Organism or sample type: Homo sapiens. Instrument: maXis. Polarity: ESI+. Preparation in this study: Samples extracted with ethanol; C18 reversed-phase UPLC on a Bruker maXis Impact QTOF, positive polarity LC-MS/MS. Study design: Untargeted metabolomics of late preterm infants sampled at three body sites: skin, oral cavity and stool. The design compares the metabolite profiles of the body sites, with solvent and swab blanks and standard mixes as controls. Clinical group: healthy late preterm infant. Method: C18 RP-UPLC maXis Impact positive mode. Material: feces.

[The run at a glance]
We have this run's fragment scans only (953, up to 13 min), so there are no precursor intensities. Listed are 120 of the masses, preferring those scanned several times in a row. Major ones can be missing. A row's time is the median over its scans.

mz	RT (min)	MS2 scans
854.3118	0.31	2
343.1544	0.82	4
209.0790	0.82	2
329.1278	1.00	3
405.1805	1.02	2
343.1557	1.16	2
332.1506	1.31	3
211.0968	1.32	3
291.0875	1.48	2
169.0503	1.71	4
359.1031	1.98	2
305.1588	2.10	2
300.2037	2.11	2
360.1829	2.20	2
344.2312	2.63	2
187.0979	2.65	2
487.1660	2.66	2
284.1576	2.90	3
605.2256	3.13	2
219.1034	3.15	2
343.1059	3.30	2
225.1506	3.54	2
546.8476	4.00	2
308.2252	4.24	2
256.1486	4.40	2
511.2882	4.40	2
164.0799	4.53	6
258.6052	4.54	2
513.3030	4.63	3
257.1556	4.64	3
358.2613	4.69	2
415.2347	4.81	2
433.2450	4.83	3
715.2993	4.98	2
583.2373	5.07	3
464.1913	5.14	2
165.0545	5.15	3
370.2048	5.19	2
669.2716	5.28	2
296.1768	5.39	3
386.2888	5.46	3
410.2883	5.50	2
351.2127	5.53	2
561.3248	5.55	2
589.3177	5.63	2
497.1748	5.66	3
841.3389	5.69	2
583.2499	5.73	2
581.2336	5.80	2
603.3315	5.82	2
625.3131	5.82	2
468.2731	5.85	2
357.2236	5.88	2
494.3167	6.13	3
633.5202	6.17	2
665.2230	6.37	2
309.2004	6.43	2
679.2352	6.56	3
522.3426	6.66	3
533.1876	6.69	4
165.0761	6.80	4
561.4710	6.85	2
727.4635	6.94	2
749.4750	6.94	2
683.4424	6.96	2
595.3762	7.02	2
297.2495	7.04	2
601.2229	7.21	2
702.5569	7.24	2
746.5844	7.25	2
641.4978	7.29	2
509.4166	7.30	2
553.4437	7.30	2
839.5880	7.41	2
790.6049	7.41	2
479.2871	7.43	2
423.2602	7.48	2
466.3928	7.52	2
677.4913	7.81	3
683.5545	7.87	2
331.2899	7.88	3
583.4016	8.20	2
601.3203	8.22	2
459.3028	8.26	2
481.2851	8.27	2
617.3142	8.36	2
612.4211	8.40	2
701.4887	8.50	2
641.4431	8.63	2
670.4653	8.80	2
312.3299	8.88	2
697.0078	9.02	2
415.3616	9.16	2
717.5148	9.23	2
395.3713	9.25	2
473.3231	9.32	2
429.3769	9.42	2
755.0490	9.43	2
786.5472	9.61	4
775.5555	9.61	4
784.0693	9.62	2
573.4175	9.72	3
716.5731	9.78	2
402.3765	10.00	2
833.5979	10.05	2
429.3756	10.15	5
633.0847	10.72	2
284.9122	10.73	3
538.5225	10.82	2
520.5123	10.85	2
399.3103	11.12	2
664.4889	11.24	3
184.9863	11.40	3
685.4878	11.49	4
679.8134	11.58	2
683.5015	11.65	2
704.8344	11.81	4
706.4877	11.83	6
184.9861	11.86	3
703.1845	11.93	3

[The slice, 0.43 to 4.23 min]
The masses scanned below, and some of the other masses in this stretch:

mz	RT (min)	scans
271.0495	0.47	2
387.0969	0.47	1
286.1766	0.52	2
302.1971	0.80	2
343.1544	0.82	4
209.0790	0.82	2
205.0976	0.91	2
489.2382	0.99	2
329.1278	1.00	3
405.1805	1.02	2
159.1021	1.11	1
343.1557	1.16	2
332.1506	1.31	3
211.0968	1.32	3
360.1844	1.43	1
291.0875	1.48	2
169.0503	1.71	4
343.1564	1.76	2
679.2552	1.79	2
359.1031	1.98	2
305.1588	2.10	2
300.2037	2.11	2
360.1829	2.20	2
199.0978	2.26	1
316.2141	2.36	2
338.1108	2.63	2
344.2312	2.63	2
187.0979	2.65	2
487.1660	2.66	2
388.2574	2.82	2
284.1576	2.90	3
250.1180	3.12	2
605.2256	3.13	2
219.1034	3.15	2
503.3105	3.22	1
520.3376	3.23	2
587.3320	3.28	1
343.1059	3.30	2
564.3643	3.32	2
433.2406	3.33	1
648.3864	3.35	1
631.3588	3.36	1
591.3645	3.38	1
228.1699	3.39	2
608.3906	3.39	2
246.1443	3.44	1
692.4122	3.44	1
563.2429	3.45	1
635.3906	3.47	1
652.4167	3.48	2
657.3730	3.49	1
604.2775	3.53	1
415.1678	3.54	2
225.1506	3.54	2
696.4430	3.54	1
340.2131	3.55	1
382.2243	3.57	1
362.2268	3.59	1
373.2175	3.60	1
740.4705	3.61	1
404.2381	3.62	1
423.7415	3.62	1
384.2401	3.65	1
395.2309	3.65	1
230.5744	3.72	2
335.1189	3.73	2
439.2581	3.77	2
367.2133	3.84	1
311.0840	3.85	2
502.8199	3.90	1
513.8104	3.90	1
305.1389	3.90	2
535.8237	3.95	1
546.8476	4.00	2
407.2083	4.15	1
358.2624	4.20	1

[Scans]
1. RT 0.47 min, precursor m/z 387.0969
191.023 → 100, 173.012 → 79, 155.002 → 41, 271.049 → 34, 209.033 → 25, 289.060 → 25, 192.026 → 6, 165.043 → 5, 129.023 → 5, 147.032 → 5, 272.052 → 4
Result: Likely metal adduct ion. Confidence 0.70.

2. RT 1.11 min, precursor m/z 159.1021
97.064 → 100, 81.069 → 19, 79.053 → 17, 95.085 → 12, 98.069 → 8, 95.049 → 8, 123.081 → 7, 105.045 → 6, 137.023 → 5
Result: C8H15O3+; most likely C8H14O3 as [M+H]+. No structure assigned. Confidence 0.89.
Assigned peaks: 123.081 C8H11O+ (2 H2O lost); 97.064 C6H9O+ (C2H6O2 lost); 95.085 C7H11+ (CH2O2 + H2O lost); 95.049 C6H7O+; 81.069 C6H9+ (C2H6O3 lost); 79.053 C6H7+

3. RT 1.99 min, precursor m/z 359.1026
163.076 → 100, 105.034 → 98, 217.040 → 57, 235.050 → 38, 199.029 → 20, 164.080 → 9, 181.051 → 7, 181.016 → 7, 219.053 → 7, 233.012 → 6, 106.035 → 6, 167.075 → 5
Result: Tentative formulas, best first: C16H15N4O6+, score 0.10.

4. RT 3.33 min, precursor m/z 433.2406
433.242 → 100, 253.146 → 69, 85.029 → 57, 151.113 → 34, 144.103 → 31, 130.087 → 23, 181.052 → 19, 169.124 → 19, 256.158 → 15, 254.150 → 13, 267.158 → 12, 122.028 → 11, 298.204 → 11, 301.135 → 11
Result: Best ion formula, uncertain: C20H37N2O6S+. This scan alone may not settle the call. Confidence 0.72.
Assigned peaks: 433.242 precursor; 298.204 C16H28NO4+; 256.158 C13H22NO4+; 169.124 C10H17O2+; 151.113 C10H15O+; 144.103 C7H14NO2+; 130.087 C6H12NO2+; 122.028 C3H8NO2S+; 85.029 C4H5O2+

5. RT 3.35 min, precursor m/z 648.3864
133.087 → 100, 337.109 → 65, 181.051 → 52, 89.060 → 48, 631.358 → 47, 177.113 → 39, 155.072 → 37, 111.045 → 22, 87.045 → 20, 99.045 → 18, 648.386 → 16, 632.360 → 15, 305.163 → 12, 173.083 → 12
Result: C28H58NO15+; most likely C28H54O15 as [M+NH4]+. No structure assigned. Confidence 0.73.
Structure candidates for C28H54O15 [M+NH4]+, most likely first: O=C(O)CCCCC(=O)OCCOCCOCCOCCOCCOCCOCCOCCOCCOCCOCCO (0.04); OCCOCCOCCOCCOCCOCCOC1COC2C(OCCOCCOCCOCCOCCO)COC12 (in silico) (0.03); O=C(CCCCC(=O)OCCOCCOCCOCCOCCOCCO)OCCOCCOCCOCCOCCO (in silico) (0.03); not listed (0.90)
Assigned peaks: 648.386 precursor; 631.358 C28H55O15+ (NH3 lost); 337.109 C20H17O5+; 305.163 C14H25O7+; 181.051 C9H9O4+; 177.113 C8H17O4+; 173.083 C8H13O4+; 155.072 C8H11O3+; 133.087 C6H13O3+; 111.045 C6H7O2+; 99.045 C5H7O2+; 89.060 C4H9O2+; 87.045 C4H7O2+

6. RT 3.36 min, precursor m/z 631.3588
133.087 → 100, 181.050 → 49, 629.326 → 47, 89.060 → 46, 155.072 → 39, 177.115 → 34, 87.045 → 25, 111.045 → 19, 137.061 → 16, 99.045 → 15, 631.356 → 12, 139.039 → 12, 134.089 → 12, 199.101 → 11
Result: Appears at about the same time as scan 5, and the two masses fit one molecule, C28H54O15, as [M+NH4]+ there and [M+H]+ here. The ion is then C28H55O15+.
Assigned peaks: 631.356 precursor; 181.050 C9H9O4+; 177.115 C8H17O4+; 155.072 C8H11O3+; 139.039 C7H7O3+; 137.061 C8H9O2+; 133.087 C6H13O3+; 111.045 C6H7O2+; 99.045 C5H7O2+; 89.060 C4H9O2+; 87.045 C4H7O2+

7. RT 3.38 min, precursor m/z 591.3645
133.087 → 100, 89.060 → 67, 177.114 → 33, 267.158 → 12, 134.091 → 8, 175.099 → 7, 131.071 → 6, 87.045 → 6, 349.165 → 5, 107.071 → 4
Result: C26H54O14, [M+H]+: HO-PEG13-OH or an isomer (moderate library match). C(COCCOCCOCCOCCOCCOCCOCCOCCOCCOCCOCCO)OCCO.
Assigned peaks: 177.114 C8H17O4+; 175.099 C8H15O4+; 133.087 C6H13O3+; 131.071 C6H11O3+; 89.060 C4H9O2+; 87.045 C4H7O2+

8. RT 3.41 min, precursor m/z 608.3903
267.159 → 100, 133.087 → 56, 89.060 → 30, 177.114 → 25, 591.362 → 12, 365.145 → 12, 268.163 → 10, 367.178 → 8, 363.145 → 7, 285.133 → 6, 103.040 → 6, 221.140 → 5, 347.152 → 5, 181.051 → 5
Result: Elutes with scan 7, and together they fit one molecule, C26H54O14, as [M+H]+ there and [M+NH4]+ here. Tentatively HO-PEG13-OH, OCCOCCOCCOCCOCCOCCOCCOCCOCCOCCOCCOCCOCCO (C26H54O14, [M+NH4]+). Confidence 0.66.
Structure candidates for C26H54O14 [M+NH4]+, most likely first: HO-PEG13-OH, OCCOCCOCCOCCOCCOCCOCCOCCOCCOCCOCCOCCOCCO (0.66); not listed (0.34)
Assigned peaks: 591.362 C26H55O14+ (NH3 lost); 285.133 C14H21O6+; 267.159 C15H23O4+; 221.140 C10H21O5+; 181.051 C9H9O4+; 177.114 C8H17O4+; 133.087 C6H13O3+; 103.040 C4H7O3+; 89.060 C4H9O2+

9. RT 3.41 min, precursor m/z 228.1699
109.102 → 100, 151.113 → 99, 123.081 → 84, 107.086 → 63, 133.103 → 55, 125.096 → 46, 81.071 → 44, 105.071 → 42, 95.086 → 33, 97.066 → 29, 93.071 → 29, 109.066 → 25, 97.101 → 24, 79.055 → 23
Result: C13H23O3+; most likely C13H22O3 as [M+H]+. No structure assigned. What was isolated is the M+1 isotope of that ion. Confidence 0.73.

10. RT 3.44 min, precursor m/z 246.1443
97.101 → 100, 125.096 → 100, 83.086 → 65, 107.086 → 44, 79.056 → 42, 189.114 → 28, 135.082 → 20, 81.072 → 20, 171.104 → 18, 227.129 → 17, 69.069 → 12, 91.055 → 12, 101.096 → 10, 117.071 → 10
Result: Low-mass fragments fit 97.101 C7H13+, 83.086 C6H11+, 81.072 C6H9+, 79.056 C6H7+, 69.069 C5H9+.

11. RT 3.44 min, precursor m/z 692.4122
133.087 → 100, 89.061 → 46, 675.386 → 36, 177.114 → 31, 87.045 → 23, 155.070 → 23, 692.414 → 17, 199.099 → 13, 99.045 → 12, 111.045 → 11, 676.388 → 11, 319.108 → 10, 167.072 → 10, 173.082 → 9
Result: C30H62NO16+; most likely C30H58O16 as [M+NH4]+. No structure assigned. This scan alone may not settle the call. Confidence 0.85.
Assigned peaks: 692.414 precursor; 675.386 C30H59O16+ (NH3 lost); 199.099 C10H15O4+; 177.114 C8H17O4+; 173.082 C8H13O4+; 167.072 C9H11O3+; 155.070 C8H11O3+; 133.087 C6H13O3+; 111.045 C6H7O2+; 99.045 C5H7O2+; 89.061 C4H9O2+; 87.045 C4H7O2+

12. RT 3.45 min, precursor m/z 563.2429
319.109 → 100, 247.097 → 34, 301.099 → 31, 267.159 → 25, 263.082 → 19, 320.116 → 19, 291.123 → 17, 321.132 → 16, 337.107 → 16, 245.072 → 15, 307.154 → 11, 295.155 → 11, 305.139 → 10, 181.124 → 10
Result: Tentative formulas, best first: C29H40O9P+, score 0.12.

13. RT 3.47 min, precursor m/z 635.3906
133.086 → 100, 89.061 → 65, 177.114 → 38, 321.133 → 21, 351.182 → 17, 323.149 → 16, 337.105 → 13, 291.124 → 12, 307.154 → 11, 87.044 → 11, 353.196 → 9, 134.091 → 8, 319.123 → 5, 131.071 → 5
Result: [M+H]+ of C28H58O15, probably HO-PEG14-OH, OCCOCCOCCOCCOCCOCCOCCOCCOCCOCCOCCOCCOCCOCCO. Confidence 0.78. Class: Organooxygen compounds.
Structure candidates for C28H58O15 [M+H]+, most likely first: HO-PEG14-OH, OCCOCCOCCOCCOCCOCCOCCOCCOCCOCCOCCOCCOCCOCCO (0.78); not listed (0.22)
Assigned peaks: 323.149 C17H23O6+; 321.133 C17H21O6+; 319.123 C10H23O11+; 307.154 C17H23O5+; 291.124 C16H19O5+; 177.114 C8H17O4+ (*CCOCCOCCOCCO); 133.086 C6H13O3+ (*CCOCCOCCO); 131.071 C6H11O3+; 89.061 C4H9O2+ (*CCOCCO); 87.044 C4H7O2+

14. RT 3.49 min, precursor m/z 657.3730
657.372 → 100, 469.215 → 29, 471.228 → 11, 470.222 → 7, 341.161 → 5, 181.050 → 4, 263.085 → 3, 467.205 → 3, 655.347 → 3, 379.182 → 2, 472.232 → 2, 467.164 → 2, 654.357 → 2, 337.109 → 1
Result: Elutes with scan 13, and the two masses fit one molecule, C28H58O15, as [M+H]+ there and [M+Na]+ here. The ion is then C28H58NaO15+.

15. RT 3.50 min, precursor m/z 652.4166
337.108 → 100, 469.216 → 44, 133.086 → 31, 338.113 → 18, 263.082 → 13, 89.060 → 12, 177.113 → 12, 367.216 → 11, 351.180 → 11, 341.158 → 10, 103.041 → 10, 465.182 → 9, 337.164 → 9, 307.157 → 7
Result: Appears at about the same time as scan 13, and the two masses fit one molecule, C28H58O15, as [M+H]+ there and [M+NH4]+ here. The ion is then C28H62NO15+.

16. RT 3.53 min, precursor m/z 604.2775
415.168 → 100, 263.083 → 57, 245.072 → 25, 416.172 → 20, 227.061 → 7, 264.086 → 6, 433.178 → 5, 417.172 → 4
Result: C30H39N5NaO7+; most likely C30H39N5O7 as [M+Na]+. No structure assigned. Another ion of the same compound would help confirm this. Confidence 0.74.

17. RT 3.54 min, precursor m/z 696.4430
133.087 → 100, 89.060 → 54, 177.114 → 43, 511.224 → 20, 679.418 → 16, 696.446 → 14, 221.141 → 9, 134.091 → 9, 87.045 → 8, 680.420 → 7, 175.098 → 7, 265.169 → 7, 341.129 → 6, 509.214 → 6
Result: [M+NH4]+ of C30H62O16; probably HO-PEG15-OH, OCCOCCOCCOCCOCCOCCOCCOCCOCCOCCOCCOCCOCCOCCOCCO or a near isomer. Confidence 0.79. Class: Organooxygen compounds.
Structure candidates for C30H62O16 [M+NH4]+, most likely first: HO-PEG15-OH, OCCOCCOCCOCCOCCOCCOCCOCCOCCOCCOCCOCCOCCOCCOCCO (0.43); not listed (0.57)
Assigned peaks: 696.446 precursor; 679.418 C30H63O16+ (NH3 lost); 511.224 C18H39O16+; 221.141 C10H21O5+; 177.114 C8H17O4+; 175.098 C8H15O4+; 133.087 C6H13O3+; 89.060 C4H9O2+; 87.045 C4H7O2+

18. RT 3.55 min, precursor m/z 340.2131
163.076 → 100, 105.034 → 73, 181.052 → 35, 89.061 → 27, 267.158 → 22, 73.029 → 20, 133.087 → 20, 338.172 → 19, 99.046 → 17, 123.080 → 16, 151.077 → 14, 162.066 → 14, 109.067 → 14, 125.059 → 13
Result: Best ion formula, uncertain: C18H30NO5+. Confidence 0.52.
Assigned peaks: 267.158 C15H23O4+ (C3H7NO lost); 163.076 C10H11O2+; 151.077 C9H11O2+; 125.059 C7H9O2+; 123.080 C8H11O+; 109.067 C7H9O+; 105.034 C7H5O+; 99.046 C5H7O2+; 73.029 C3H5O2+

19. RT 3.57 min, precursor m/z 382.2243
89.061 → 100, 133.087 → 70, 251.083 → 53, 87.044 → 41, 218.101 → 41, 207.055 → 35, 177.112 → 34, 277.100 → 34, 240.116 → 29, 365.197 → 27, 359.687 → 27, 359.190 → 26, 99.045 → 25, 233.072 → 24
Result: Losses from the precursor: NH3 to 365.197. Low-mass fragments fit 89.061 C4H9O2+, 87.044 C4H7O2+.

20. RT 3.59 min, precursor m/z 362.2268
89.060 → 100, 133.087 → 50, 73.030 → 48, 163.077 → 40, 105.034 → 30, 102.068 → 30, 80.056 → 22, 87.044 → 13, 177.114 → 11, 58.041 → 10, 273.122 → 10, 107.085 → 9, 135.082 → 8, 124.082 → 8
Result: Low-mass fragments fit 89.060 C4H9O2+, 87.044 C4H7O2+, 73.030 C3H5O2+.

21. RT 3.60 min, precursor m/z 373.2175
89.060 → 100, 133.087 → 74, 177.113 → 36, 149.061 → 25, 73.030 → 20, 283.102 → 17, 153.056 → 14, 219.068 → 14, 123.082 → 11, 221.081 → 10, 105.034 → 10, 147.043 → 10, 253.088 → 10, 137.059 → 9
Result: Low-mass fragments fit 89.060 C4H9O2+, 73.030 C3H5O2+. Tentative formulas, best first: C18H33N2O4S+, score 0.21.

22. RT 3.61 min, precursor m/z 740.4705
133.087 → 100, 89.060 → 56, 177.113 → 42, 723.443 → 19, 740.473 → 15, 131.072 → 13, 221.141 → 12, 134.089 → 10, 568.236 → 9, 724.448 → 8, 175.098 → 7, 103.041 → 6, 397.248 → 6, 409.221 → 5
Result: Tentatively HO-PEG16-OH, OCCOCCOCCOCCOCCOCCOCCOCCOCCOCCOCCOCCOCCOCCOCCOCCO (C32H66O17, [M+NH4]+). Confidence 0.66.
Structure candidates for C32H66O17 [M+NH4]+, most likely first: HO-PEG16-OH, OCCOCCOCCOCCOCCOCCOCCOCCOCCOCCOCCOCCOCCOCCOCCOCCO (0.66); not listed (0.34)
Assigned peaks: 740.473 precursor; 723.443 C32H67O17+ (NH3 lost); 221.141 C10H21O5+; 177.113 C8H17O4+; 175.098 C8H15O4+; 133.087 C6H13O3+; 131.072 C6H11O3+; 103.041 C4H7O3+; 89.060 C4H9O2+

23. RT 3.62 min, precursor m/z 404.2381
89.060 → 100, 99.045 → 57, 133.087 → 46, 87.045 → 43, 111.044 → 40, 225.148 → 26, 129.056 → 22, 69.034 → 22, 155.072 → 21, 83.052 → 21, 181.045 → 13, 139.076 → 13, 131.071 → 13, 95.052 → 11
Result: Low-mass fragments fit 89.060 C4H9O2+, 87.045 C4H7O2+.

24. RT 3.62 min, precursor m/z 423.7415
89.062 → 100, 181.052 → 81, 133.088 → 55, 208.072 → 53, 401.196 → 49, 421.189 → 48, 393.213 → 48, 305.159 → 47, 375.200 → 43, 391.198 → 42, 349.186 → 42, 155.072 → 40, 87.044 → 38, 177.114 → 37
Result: Low-mass fragments fit 89.062 C4H9O2+, 87.044 C4H7O2+.

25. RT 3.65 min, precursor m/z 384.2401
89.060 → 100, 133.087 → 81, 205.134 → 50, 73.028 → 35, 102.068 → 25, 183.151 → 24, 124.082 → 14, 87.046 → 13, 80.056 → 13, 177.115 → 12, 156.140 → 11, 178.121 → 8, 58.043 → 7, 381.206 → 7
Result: Low-mass fragments fit 89.060 C4H9O2+, 87.046 C4H7O2+, 73.028 C3H5O2+.

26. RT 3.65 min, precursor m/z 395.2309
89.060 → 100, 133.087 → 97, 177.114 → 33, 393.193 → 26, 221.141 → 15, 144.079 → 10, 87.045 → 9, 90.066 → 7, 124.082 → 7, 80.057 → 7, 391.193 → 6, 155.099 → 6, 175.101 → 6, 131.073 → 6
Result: Probably not a sample metabolite as such: magnesium adduct ion, MgC18H33N3O5+. Confidence 0.52.

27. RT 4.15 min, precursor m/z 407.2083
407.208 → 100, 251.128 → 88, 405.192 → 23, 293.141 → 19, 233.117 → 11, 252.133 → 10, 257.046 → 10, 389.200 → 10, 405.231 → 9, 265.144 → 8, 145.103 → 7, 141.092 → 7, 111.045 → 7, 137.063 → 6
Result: Best ion formula, uncertain: C20H32NaO7+. Confidence 0.69.
Assigned peaks: 407.208 precursor; 293.141 C16H21O5+; 145.103 C11H13+; 141.092 C8H13O2+; 111.045 C6H7O2+

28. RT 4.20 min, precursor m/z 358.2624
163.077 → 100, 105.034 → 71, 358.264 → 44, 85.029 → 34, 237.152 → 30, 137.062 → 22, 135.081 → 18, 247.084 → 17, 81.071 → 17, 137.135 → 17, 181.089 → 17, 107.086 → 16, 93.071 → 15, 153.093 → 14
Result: C19H36NO5+; most likely C19H35NO5 as [M+H]+. No structure assigned. This scan alone may not settle the call. Confidence 0.71.
Assigned peaks: 358.264 precursor; 163.077 C10H11O2+; 153.093 C9H13O2+; 137.062 C8H9O2+; 135.081 C9H11O+; 107.086 C8H11+; 105.034 C7H5O+; 93.071 C7H9+; 85.029 C4H5O2+; 81.071 C6H9+

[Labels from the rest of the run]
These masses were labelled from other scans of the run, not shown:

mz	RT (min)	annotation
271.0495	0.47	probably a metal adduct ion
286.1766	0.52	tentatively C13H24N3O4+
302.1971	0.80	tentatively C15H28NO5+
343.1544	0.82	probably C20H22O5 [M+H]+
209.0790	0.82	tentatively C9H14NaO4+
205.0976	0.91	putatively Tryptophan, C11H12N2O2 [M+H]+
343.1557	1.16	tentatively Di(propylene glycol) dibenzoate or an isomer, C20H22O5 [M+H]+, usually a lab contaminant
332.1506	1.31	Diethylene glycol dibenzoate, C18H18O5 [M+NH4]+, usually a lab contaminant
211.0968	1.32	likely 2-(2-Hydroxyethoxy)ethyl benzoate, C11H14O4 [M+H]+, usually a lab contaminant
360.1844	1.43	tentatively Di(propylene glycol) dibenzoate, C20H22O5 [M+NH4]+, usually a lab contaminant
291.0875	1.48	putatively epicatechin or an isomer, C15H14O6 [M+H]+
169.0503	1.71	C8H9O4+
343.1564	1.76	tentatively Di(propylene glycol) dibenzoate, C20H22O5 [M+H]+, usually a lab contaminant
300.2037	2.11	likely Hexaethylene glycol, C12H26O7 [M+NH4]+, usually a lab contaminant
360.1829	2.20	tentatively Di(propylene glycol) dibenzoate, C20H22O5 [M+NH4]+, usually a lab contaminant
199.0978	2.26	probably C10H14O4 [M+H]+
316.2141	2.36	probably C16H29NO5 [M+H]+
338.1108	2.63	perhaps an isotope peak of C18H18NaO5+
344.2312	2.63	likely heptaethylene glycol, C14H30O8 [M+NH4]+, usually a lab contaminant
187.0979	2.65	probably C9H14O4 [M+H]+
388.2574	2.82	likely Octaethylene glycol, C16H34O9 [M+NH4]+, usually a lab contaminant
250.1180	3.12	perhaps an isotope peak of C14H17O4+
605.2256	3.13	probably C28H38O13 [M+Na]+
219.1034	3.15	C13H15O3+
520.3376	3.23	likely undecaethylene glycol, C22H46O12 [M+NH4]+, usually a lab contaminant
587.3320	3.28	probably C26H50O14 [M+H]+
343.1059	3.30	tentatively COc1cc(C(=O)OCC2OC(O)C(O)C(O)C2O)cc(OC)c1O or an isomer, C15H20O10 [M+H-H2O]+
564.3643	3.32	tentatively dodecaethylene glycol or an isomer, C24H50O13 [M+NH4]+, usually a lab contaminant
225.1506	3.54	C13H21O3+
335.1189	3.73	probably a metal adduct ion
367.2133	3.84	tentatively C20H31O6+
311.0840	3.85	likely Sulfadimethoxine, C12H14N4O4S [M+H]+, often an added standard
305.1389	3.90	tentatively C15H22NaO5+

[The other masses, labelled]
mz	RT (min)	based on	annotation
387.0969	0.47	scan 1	probably a metal adduct ion
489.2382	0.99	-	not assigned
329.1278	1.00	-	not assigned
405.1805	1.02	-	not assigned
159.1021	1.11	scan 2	probably C8H14O3 [M+H]+
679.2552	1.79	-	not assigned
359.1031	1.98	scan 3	not assigned
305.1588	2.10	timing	probably [M+Na]+ of the molecule that gives 300.2037 (likely Hexaethylene glycol), usually a lab contaminant
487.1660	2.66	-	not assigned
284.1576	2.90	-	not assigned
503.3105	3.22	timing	probably [M+H]+ of the molecule that gives 520.3376 (likely undecaethylene glycol), usually a lab contaminant
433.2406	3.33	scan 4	tentatively C20H37N2O6S+
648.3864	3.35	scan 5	probably C28H54O15 [M+NH4]+
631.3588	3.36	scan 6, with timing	probably [M+H]+ of the molecule that gives 648.3864 (C28H54O15)
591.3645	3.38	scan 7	tentatively HO-PEG13-OH or an isomer, C26H54O14 [M+H]+, usually a lab contaminant
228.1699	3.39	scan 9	perhaps an isotope peak of C13H23O3+
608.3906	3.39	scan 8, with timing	probably [M+NH4]+ of the molecule that gives 591.3645 (tentatively HO-PEG13-OH or an isomer), usually a lab contaminant
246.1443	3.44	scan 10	not assigned
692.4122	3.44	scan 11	probably C30H58O16 [M+NH4]+
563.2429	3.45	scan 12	not assigned
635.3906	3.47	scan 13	likely HO-PEG14-OH, C28H58O15 [M+H]+, usually a lab contaminant
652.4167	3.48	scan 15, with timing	probably [M+NH4]+ of the molecule that gives 635.3906 (likely HO-PEG14-OH), usually a lab contaminant
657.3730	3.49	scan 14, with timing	probably [M+Na]+ of the molecule that gives 635.3906 (likely HO-PEG14-OH), usually a lab contaminant
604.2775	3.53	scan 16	probably C30H39N5O7 [M+Na]+
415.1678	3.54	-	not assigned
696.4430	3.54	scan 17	likely HO-PEG15-OH or an isomer, C30H62O16 [M+NH4]+, usually a lab contaminant
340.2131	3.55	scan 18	tentatively C18H30NO5+
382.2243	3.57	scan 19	not assigned
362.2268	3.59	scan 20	not assigned
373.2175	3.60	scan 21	not assigned
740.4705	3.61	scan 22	tentatively HO-PEG16-OH, C32H66O17 [M+NH4]+, usually a lab contaminant
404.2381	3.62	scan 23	not assigned
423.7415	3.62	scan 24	not assigned
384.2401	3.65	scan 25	not assigned
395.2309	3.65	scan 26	probably a magnesium adduct ion
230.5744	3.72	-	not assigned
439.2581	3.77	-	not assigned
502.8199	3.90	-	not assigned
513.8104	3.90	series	probably an ethoxylated polymer, in a series with steps of C2H4O
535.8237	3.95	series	probably an ethoxylated polymer, in a series with steps of C2H4O
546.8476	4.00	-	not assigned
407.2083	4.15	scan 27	tentatively C20H32NaO7+
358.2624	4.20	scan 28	probably C19H35NO5 [M+H]+

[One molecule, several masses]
- At 2.11 min, 2 masses probably come from one molecule, likely Hexaethylene glycol (C12H26O7), usually a lab contaminant: 300.2037 [M+NH4]+ and 305.1588 [M+Na]+.
- At 3.23 min, 2 masses probably come from one molecule, likely undecaethylene glycol (C22H46O12), usually a lab contaminant: 520.3376 [M+NH4]+ and 503.3105 [M+H]+.
- At 3.35 min, 2 masses probably come from one molecule, C28H54O15: 648.3864 [M+NH4]+ and 631.3588 [M+H]+.
- At 3.38 min, 2 masses probably come from one molecule, tentatively HO-PEG13-OH or an isomer (C26H54O14), usually a lab contaminant: 591.3645 [M+H]+ and 608.3906 [M+NH4]+.
- At 3.47 min, 3 masses probably come from one molecule, likely HO-PEG14-OH (C28H58O15), usually a lab contaminant: 635.3906 [M+H]+, 657.3730 [M+Na]+ and 652.4167 [M+NH4]+.